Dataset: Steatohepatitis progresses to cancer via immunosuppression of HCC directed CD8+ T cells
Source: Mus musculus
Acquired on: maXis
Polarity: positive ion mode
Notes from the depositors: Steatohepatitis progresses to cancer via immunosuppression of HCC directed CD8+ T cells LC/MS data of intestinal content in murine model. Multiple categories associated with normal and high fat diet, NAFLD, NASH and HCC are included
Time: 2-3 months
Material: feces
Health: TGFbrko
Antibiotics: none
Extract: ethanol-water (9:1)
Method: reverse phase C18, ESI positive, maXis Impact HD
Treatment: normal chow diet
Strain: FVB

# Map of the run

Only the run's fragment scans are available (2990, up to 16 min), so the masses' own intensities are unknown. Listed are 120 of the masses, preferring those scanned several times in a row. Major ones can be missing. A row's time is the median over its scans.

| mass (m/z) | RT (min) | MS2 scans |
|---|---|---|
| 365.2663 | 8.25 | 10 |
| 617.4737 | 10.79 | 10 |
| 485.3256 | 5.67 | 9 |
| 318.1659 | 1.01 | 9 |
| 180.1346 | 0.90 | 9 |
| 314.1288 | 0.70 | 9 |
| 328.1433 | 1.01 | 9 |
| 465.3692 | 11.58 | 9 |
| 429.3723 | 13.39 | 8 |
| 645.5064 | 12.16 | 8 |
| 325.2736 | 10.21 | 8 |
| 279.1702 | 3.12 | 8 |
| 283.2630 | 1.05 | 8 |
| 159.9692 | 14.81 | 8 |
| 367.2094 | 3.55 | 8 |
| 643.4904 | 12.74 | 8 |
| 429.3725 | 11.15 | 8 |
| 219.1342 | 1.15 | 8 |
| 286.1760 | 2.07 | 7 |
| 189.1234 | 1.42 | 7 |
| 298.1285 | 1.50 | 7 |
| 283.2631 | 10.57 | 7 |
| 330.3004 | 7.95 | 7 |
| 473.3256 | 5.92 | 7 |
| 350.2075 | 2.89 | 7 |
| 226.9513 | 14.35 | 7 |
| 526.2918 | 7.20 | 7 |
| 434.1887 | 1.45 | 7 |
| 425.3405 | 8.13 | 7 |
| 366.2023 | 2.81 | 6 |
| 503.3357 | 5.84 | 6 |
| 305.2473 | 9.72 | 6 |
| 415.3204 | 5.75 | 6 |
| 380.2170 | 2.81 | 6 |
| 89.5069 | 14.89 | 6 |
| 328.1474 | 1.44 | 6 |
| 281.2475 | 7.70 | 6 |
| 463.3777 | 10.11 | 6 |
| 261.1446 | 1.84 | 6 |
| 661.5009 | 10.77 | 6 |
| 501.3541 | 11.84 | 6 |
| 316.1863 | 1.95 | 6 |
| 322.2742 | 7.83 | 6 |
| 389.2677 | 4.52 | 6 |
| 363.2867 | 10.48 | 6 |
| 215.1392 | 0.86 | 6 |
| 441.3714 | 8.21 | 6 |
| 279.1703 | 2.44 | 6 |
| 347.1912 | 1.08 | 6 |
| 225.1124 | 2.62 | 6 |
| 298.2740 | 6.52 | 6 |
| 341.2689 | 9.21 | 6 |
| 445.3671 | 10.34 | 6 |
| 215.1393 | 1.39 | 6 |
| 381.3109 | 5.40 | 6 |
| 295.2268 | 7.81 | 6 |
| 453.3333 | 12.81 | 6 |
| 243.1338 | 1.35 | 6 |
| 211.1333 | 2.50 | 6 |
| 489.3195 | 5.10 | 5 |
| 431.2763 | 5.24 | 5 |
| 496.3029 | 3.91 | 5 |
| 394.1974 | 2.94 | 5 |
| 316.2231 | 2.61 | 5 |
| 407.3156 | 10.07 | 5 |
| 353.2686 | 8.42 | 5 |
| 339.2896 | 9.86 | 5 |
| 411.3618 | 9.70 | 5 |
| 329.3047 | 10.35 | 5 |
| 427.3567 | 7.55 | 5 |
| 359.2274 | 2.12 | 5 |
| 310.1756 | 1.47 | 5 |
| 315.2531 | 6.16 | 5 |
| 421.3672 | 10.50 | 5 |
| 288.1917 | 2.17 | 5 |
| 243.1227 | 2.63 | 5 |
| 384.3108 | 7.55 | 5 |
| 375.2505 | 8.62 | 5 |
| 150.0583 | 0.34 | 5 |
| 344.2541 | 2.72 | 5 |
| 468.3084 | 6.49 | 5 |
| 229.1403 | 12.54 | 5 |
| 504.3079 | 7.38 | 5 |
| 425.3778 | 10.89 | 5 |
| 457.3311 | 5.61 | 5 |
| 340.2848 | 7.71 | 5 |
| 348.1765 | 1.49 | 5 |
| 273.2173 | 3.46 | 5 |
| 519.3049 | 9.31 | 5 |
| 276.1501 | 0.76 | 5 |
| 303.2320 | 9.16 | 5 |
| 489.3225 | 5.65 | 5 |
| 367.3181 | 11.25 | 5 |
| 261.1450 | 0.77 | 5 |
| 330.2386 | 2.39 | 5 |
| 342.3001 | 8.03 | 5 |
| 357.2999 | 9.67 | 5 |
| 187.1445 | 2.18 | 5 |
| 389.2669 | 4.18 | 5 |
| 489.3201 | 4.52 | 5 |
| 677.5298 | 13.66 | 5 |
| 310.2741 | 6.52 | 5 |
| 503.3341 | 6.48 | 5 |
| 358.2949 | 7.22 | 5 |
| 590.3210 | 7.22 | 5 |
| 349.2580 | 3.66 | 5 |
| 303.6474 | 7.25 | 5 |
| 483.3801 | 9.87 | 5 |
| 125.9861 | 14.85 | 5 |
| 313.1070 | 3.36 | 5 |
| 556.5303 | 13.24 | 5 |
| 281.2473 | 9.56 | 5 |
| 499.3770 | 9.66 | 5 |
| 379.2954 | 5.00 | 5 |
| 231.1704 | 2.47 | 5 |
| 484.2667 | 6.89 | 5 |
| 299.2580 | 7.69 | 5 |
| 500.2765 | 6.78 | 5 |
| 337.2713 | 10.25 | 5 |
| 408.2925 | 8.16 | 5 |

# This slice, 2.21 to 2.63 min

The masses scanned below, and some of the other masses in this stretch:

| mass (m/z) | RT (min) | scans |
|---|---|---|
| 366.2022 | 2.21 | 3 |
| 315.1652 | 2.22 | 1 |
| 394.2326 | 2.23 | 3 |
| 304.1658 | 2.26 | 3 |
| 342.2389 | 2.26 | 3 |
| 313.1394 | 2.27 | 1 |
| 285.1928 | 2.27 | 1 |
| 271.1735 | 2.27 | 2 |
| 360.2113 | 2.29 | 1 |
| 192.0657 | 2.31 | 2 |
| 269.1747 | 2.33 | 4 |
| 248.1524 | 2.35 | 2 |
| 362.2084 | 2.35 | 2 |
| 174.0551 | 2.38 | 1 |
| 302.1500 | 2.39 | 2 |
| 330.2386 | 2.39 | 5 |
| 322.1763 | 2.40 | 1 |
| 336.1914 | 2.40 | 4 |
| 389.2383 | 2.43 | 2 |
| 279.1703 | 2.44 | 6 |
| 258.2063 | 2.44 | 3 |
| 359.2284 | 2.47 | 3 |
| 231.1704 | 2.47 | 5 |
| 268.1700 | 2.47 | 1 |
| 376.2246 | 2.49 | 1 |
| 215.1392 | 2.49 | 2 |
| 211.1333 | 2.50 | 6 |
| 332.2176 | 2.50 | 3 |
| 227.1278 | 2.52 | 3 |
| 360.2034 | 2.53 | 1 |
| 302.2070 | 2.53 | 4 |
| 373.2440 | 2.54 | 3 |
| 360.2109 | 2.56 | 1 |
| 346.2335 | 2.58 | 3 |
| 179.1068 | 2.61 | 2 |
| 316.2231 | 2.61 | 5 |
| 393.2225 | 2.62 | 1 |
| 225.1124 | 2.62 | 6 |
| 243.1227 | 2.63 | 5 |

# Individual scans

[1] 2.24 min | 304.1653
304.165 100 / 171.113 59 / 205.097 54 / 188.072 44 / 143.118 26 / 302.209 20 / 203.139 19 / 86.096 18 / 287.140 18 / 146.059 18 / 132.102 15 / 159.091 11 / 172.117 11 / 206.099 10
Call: Precursor loses NH3 to 287.140. Peaks explained: 287.140 C16H19N2O3+, 205.097 C11H13N2O2+, 171.113 C8H15N2O2+, 146.059 C9H8NO+, 143.118 C7H15N2O+, 86.096 C5H12N+. Likely Val-trp, CC(C)C(N)C(=O)NC(Cc1c[nH]c2ccccc12)C(=O)O or a close isomer (C16H21N3O3, [M+H]+). Class: Carboxylic acids and derivatives.
Structure candidates for C16H21N3O3 [M+H]+, most likely first:
  23% Val-trp, CC(C)C(N)C(=O)NC(Cc1c[nH]c2ccccc12)C(=O)O
  19% 2-(2-aminopentanoylamino)-3-(1H-indol-3-yl)propanoic acid, CCCC(N)C(=O)NC(Cc1c[nH]c2ccccc12)C(=O)O
  58% other

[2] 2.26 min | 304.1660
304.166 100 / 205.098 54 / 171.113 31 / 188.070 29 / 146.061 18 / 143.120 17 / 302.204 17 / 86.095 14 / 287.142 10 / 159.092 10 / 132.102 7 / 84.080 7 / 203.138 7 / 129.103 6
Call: Likely Val-trp, CC(C)C(N)C(=O)NC(Cc1c[nH]c2ccccc12)C(=O)O or a close isomer (C16H21N3O3, [M+H]+).
Structure candidates for C16H21N3O3 [M+H]+, most likely first:
  31% Val-trp, CC(C)C(N)C(=O)NC(Cc1c[nH]c2ccccc12)C(=O)O
  24% 2-(2-aminopentanoylamino)-3-(1H-indol-3-yl)propanoic acid, CCCC(N)C(=O)NC(Cc1c[nH]c2ccccc12)C(=O)O
  45% other

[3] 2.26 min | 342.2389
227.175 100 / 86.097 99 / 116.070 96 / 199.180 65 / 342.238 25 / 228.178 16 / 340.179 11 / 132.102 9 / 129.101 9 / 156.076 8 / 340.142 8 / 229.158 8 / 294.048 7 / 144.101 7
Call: Assigned ions: 227.175 C12H23N2O2+, 116.070 C5H10NO2+, 86.097 C5H12N+. C17H32N3O4+; most likely C17H31N3O4 as [M+H]+. No structure assigned.
Structure candidates for C17H31N3O4 [M+H]+, most likely first:
  18% Leu-Ile-Pro, CCC(C)C(NC(=O)C(N)CC(C)C)C(=O)N1CCCC1C(=O)O
  17% Ile-Ile-Pro, CCC(C)C(N)C(=O)NC(C(=O)N1CCCC1C(=O)O)C(C)CC
  15% Leu-Leu-Pro, CC(C)CC(N)C(=O)NC(CC(C)C)C(=O)N1CCCC1C(=O)O
  12% Ile-Leu-Pro, CCC(C)C(N)C(=O)NC(CC(C)C)C(=O)N1CCCC1C(=O)O
  38% other

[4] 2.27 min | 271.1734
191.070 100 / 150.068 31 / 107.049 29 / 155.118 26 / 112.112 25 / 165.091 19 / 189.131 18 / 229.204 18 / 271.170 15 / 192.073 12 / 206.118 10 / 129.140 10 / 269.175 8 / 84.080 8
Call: Fragments with one fitting formula: 112.112 C7H14N+, 84.080 C5H10N+. No formula scored well. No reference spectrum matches.

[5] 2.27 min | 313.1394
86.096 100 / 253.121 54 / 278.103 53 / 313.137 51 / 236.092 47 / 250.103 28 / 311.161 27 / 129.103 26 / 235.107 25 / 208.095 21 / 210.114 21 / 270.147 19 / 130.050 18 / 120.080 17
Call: Precursor loses H2O + NH3 to 278.103. Fragments with one fitting formula: 130.050 C5H8NO3+, 120.080 C8H10N+, 86.096 C5H12N+. Often a marker: 120.080 (phenylalanine immonium), 86.096 (leucine or isoleucine immonium); isomers are possible. No formula scored well. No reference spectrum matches.

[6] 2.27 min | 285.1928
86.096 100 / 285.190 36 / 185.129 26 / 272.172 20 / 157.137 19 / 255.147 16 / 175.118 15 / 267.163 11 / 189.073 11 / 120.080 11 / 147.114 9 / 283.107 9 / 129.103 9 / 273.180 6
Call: Fragments with one fitting formula: 129.103 C6H13N2O+, 120.080 C8H10N+, 86.096 C5H12N+. Often a marker: 86.096 (leucine or isoleucine immonium); isomers are possible. No formula scored well. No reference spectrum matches.

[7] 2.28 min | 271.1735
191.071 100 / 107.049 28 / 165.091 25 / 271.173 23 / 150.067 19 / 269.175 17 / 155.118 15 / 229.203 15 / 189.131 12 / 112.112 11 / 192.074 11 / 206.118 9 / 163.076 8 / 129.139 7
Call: Fragments with one fitting formula: 129.139 C7H17N2+, 112.112 C7H14N+. No formula scored well. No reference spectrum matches.

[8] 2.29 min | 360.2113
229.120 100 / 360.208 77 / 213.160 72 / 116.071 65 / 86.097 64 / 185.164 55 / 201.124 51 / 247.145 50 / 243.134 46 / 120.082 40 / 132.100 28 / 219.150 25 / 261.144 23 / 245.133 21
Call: Fragments with one fitting formula: 116.071 C5H10NO2+, 86.097 C5H12N+. Often a marker: 86.097 (leucine or isoleucine immonium); isomers are possible. No formula scored well. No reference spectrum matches.

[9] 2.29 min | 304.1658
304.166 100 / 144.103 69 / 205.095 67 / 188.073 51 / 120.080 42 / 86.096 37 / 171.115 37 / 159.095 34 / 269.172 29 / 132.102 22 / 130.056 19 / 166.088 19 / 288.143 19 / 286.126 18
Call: Assigned product ions: 120.080 C8H10N+, 86.096 C5H12N+. Composition C16H22N3O3+; not identified further.

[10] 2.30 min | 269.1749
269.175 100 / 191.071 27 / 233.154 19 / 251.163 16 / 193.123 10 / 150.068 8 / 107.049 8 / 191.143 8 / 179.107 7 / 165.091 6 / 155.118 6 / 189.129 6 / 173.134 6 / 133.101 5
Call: Precursor loses 2 H2O to 233.154. C15H25O4+; most likely C15H24O4 as [M+H]+. No structure assigned.

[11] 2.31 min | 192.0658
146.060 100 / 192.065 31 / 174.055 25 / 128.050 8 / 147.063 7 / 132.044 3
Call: Precursor loses H2O to 174.055, CH2O2 to 146.060. [M+H]+ of C10H9NO3, probably (2-oxo-2,3-dihydro-1H-indol-3-yl)acetic acid, O=C(O)CC1C(O)=Nc2ccccc21.
Structure candidates for C10H9NO3 [M+H]+, most likely first:
  78% (2-oxo-2,3-dihydro-1H-indol-3-yl)acetic acid, O=C(O)CC1C(O)=Nc2ccccc21
  3% 4-hydroxy-1,2-dihydroquinoline-2-carboxylic acid, O=C(O)C1C=C(O)c2ccccc2N1
  19% other

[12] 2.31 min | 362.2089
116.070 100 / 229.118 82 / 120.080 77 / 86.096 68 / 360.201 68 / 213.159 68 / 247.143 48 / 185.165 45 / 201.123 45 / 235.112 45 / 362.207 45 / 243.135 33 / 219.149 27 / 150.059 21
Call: Best ion formula, uncertain: C19H28N3O4+. This spectrum alone may not be enough to confirm it.
Structure candidates for C19H27N3O4 [M+H]+, most likely first:
  25% Val-Phe-Pro, CC(C)C(N)C(=O)NC(Cc1ccccc1)C(=O)N1CCCC1C(=O)O
  75% other

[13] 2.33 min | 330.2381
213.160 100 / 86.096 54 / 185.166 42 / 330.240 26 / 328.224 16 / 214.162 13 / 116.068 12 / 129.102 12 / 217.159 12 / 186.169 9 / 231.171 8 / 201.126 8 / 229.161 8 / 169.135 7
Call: Tentatively Ile-Val-Val, CCC(C)C(N)C(=O)NC(C(=O)NC(C(=O)O)C(C)C)C(C)C or a related isomer (C16H31N3O4, [M+H]+).
Structure candidates for C16H31N3O4 [M+H]+, most likely first:
  8% Ile-Val-Val, CCC(C)C(N)C(=O)NC(C(=O)NC(C(=O)O)C(C)C)C(C)C
  6% Leu-Val-Val, CC(C)CC(N)C(=O)NC(C(=O)NC(C(=O)O)C(C)C)C(C)C
  86% other

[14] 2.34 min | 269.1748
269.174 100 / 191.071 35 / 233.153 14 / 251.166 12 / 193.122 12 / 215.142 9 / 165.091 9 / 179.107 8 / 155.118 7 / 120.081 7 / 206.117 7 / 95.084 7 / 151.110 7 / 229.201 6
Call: Fragments with one fitting formula: 120.081 C8H10N+. Often a marker: 120.081 (phenylalanine immonium); isomers are possible. No formula scored well. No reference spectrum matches.

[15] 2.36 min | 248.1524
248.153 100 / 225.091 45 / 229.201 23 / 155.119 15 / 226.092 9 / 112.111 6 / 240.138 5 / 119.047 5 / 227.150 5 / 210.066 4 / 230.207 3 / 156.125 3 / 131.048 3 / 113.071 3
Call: Fragments with one fitting formula: 155.119 C8H15N2O+, 113.071 C5H9N2O+, 112.111 C7H14N+. No formula scored well. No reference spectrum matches.

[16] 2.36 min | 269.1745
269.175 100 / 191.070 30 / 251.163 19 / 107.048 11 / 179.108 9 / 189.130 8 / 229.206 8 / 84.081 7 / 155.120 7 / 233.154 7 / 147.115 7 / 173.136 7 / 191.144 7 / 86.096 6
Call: Precursor loses H2O to 251.163, 2 H2O to 233.154. Fragments with one fitting formula: 86.096 C5H12N+, 84.081 C5H10N+. Often a marker: 86.096 (leucine or isoleucine immonium), 84.081 (lysine or pipecolate immonium); isomers are possible. No formula scored well. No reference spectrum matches.

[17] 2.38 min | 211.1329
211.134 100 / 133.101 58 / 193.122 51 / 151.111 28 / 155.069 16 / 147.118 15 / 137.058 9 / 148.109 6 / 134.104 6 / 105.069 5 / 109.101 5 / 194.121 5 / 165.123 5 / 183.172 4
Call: Precursor loses H2O to 193.122, CH2O2 + H2O to 147.118. [M+H]+ of C12H18O3, probably Jasmonic acid, CCC=CCC1C(=O)CCC1CC(=O)O. A better scan would help confirm this.
Structure candidates for C12H18O3 [M+H]+, most likely first:
  78% Jasmonic acid, CCC=CCC1C(=O)CCC1CC(=O)O
  22% other

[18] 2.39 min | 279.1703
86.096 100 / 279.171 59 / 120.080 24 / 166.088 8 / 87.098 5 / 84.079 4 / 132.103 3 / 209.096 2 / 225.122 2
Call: C15H23N2O3+; most likely C15H22N2O3 as [M+H]+. No structure assigned. A better scan would help confirm this.

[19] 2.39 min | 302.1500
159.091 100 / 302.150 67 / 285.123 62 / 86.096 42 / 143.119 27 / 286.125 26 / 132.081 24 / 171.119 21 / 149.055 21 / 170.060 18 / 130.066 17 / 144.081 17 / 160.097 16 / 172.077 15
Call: Precursor loses NH3 to 285.123. Likely trp-pro, NC(Cc1c[nH]c2ccccc12)C(=O)N1CCCC1C(=O)O or a close isomer (C16H19N3O3, [M+H]+).

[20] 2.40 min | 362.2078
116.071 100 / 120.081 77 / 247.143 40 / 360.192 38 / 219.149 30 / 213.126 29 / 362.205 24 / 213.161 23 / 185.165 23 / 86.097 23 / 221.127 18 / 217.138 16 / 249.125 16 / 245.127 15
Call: C19H28N3O4+; most likely C19H27N3O4 as [M+H]+. No structure assigned.
Structure candidates for C19H27N3O4 [M+H]+, most likely first:
  11% Phe-Val-Pro, CC(C)C(NC(=O)C(N)Cc1ccccc1)C(=O)N1CCCC1C(=O)O
  5% Val-Phe-Pro, CC(C)C(N)C(=O)NC(Cc1ccccc1)C(=O)N1CCCC1C(=O)O
  84% other

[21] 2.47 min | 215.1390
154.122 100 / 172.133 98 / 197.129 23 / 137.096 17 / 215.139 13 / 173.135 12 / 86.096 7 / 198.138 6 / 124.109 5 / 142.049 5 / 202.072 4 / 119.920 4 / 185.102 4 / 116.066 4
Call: C10H19N2O3+; most likely C10H18N2O3 as [M+H]+. No structure assigned.
Structure candidates for C10H18N2O3 [M+H]+, most likely first:
  38% Dethiobiotin, CC1NC(=O)NC1CCCCCC(=O)O
  16% 2-[1-[(carbamoylamino)methyl]cyclohexyl]acetic acid, NC(=O)NCC1(CC(=O)O)CCCCC1
  46% other

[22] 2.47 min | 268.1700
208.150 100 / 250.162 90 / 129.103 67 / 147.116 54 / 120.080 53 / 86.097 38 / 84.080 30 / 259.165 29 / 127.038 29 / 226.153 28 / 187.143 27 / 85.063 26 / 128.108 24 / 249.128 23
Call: Precursor loses C2H4O2 to 208.150. Fragments with one fitting formula: 86.097 C5H12N+, 84.080 C5H10N+. Often a marker: 86.097 (leucine or isoleucine immonium), 84.080 (lysine or pipecolate immonium); isomers are possible. No formula scored well. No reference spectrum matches.

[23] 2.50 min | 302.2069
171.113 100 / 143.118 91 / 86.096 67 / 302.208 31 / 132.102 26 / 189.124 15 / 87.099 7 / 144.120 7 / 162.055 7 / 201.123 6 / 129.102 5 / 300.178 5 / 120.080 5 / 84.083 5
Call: C14H28N3O4+; most likely C14H27N3O4 as [M+H]+. No structure assigned.
Structure candidates for C14H27N3O4 [M+H]+, most likely first:
  17% Gly-Ile-Ile, CCC(C)C(NC(=O)C(NC(=O)CN)C(C)CC)C(=O)O
  5% Gly-Leu-Ile, CCC(C)C(NC(=O)C(CC(C)C)NC(=O)CN)C(=O)O
  4% Gly-Ile-Leu, CCC(C)C(NC(=O)CN)C(=O)NC(CC(C)C)C(=O)O
  74% other

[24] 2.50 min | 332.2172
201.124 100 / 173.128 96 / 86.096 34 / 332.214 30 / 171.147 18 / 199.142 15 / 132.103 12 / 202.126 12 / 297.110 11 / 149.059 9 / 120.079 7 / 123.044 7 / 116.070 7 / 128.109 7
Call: Assigned ions: 201.124 C9H17N2O3+, 173.128 C8H17N2O2+, 149.059 C9H9O2+, 132.103 C6H14NO2+, 123.044 C7H7O2+, 86.096 C5H12N+. C15H30N3O5+; most likely C15H29N3O5 as [M+H]+. No structure assigned.
Structure candidates for C15H29N3O5 [M+H]+, most likely first:
  23% Ser-Leu-Leu, CC(C)CC(NC(=O)C(CC(C)C)NC(=O)C(N)CO)C(=O)O
  9% Ser-Leu-Ile, CCC(C)C(NC(=O)C(CC(C)C)NC(=O)C(N)CO)C(=O)O
  7% Ser-Ile-Leu, CCC(C)C(NC(=O)C(N)CO)C(=O)NC(CC(C)C)C(=O)O
  5% Ser-Ile-Ile, CCC(C)C(NC(=O)C(NC(=O)C(N)CO)C(C)CC)C(=O)O
  56% other

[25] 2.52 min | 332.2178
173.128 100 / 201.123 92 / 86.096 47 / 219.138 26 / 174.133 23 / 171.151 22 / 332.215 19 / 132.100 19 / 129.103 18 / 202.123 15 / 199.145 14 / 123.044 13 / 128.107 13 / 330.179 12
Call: Fragments: 219.138 C14H19O2+, 202.123 C13H16NO+, 201.123 C9H17N2O3+, 173.128 C8H17N2O2+, 129.103 C6H13N2O+, 86.096 C5H12N+. C15H30N3O5+; most likely C15H29N3O5 as [M+H]+. No structure assigned.
Structure candidates for C15H29N3O5 [M+H]+, most likely first:
  23% Ser-Leu-Leu, CC(C)CC(NC(=O)C(CC(C)C)NC(=O)C(N)CO)C(=O)O
  9% Ser-Leu-Ile, CCC(C)C(NC(=O)C(CC(C)C)NC(=O)C(N)CO)C(=O)O
  7% Ser-Ile-Leu, CCC(C)C(NC(=O)C(N)CO)C(=O)NC(CC(C)C)C(=O)O
  5% Ser-Ile-Ile, CCC(C)C(NC(=O)C(NC(=O)C(N)CO)C(C)CC)C(=O)O
  56% other

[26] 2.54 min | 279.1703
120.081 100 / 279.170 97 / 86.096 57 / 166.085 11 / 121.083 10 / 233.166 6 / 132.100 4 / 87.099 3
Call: Fragments: 233.166 C14H21N2O+, 120.081 C8H10N+, 86.096 C5H12N+. [M+H]+, C15H22N2O3, O=C(O)C(CC(C)C)NC(=O)C(N)Cc1ccccc1, H-Phe-Leu-OH [level 2] Could also be Phenylalanylisoleucine (CCC(C)C(NC(=O)C(N)Cc1ccccc1)C(=O)O).

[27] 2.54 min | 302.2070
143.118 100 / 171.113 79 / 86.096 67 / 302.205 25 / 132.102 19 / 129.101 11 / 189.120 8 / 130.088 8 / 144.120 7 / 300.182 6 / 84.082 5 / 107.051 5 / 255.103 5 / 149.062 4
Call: Peaks explained: 171.113 C8H15N2O2+, 143.118 C7H15N2O+. C14H28N3O4+; most likely C14H27N3O4 as [M+H]+. No structure assigned.
Structure candidates for C14H27N3O4 [M+H]+, most likely first:
  7% Gly-Leu-Ile, CCC(C)C(NC(=O)C(CC(C)C)NC(=O)CN)C(=O)O
  5% Gly-Leu-Leu, CC(C)CC(NC(=O)C(CC(C)C)NC(=O)CN)C(=O)O
  4% CC(C)CC(N)C(=O)NCC(=O)NC(CC(C)C)C(=O)O
  4% Gly-Ile-Leu, CCC(C)C(NC(=O)CN)C(=O)NC(CC(C)C)C(=O)O
  4% Gly-Ile-Ile, CCC(C)C(NC(=O)C(NC(=O)CN)C(C)CC)C(=O)O
  76% other

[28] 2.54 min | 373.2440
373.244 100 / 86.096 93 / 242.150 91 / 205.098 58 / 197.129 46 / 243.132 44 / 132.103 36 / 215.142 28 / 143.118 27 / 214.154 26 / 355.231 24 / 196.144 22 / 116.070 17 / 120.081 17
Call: Fragment formulas: 242.150 C11H20N3O3+, 86.096 C5H12N+. C17H33N4O5+; most likely C17H32N4O5 as [M+H]+. No structure assigned.

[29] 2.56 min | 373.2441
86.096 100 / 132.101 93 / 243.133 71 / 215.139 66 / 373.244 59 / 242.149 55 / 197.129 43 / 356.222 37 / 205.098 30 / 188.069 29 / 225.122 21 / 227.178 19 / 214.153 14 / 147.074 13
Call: C17H33N4O5+; most likely C17H32N4O5 as [M+H]+. No structure assigned.

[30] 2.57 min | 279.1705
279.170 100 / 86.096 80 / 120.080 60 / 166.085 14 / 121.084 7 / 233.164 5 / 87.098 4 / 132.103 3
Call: Putatively H-Leu-Phe-OH (C15H22N2O3, [M+H]+): CC(C)CC(N)C(=O)NC(Cc1ccccc1)C(=O)O Ambiguous: H-Phe-Leu-OH (CC(C)CC(NC(=O)C(N)Cc1ccccc1)C(=O)O) fits too.

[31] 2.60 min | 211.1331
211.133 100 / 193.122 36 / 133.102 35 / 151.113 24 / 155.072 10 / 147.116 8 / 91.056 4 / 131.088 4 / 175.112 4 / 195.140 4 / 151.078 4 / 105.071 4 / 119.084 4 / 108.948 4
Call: Peaks explained: 193.122 C12H17O2+, 175.112 C12H15O+, 147.116 C11H15+, 133.102 C10H13+. Composition C12H19O3+; not identified further.
Structure candidates for C12H18O3 [M+H]+, most likely first:
  25% Jasmonic acid, CCC=CCC1C(=O)CCC1CC(=O)O
  4% Botryosphaerinone, CCC=CCC1CC(=O)CC1CC(=O)O
  71% other

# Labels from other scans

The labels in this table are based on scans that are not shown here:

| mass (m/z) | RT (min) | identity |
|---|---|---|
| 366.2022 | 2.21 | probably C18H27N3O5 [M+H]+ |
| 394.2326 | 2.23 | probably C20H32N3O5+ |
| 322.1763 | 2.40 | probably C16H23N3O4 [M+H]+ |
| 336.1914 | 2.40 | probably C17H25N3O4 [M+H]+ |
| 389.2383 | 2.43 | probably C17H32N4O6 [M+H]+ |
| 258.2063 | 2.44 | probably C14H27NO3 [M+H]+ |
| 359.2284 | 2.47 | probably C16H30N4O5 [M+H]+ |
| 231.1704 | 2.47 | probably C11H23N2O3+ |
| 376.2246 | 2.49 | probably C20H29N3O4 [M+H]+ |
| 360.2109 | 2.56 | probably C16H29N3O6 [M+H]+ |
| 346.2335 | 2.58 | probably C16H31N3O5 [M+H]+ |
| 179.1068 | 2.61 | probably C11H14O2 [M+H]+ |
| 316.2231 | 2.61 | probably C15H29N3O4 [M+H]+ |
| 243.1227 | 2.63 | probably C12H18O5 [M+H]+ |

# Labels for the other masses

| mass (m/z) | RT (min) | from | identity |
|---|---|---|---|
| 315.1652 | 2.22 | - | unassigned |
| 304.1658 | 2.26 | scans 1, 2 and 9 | likely Val-trp or an isomer, C16H21N3O3 [M+H]+ |
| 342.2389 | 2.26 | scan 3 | probably C17H31N3O4 [M+H]+ |
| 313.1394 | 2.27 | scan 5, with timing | probably [M+2Na-H]+ of the molecule that gives 269.1747 (C15H24O4) |
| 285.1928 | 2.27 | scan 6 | unassigned |
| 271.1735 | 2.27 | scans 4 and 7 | unassigned |
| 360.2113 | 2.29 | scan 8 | unassigned |
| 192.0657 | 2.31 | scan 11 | likely (2-oxo-2,3-dihydro-1H-indol-3-yl)acetic acid, C10H9NO3 [M+H]+ |
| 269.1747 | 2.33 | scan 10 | probably C15H24O4 [M+H]+ |
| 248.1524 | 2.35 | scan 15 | unassigned |
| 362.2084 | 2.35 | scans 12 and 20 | probably C19H27N3O4 [M+H]+ |
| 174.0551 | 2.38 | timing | probably [M+H-H2O]+ of the molecule that gives 192.0657 (likely (2-oxo-2,3-dihydro-1H-indol-3-yl)acetic acid) |
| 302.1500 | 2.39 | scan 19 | likely trp-pro or an isomer, C16H19N3O3 [M+H]+ |
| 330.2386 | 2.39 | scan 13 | tentatively Ile-Val-Val or an isomer, C16H31N3O4 [M+H]+ |
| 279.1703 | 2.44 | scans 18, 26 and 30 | putatively H-Phe-Leu-OH or an isomer, C15H22N2O3 [M+H]+ |
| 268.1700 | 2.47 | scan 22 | unassigned |
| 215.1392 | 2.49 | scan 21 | probably C10H18N2O3 [M+H]+ |
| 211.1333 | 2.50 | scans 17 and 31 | likely Jasmonic acid, C12H18O3 [M+H]+ |
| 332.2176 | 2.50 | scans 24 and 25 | probably C15H29N3O5 [M+H]+ |
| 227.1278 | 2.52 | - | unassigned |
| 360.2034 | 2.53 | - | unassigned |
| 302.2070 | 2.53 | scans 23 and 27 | probably C14H27N3O4 [M+H]+ |
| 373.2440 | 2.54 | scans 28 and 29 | probably C17H32N4O5 [M+H]+ |
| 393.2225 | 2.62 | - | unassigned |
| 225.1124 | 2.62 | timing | probably [M+H-H2O]+ of the molecule that gives 243.1227 (C12H18O5) |

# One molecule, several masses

- At 2.31 min, 2 masses probably come from one molecule, likely (2-oxo-2,3-dihydro-1H-indol-3-yl)acetic acid (C10H9NO3): 192.0657 [M+H]+ and 174.0551 [M+H-H2O]+.
- At 2.33 min, 2 masses probably come from one molecule, C15H24O4: 269.1747 [M+H]+ and 313.1394 [M+2Na-H]+.
- At 2.63 min, 2 masses probably come from one molecule, C12H18O5: 243.1227 [M+H]+ and 225.1124 [M+H-H2O]+.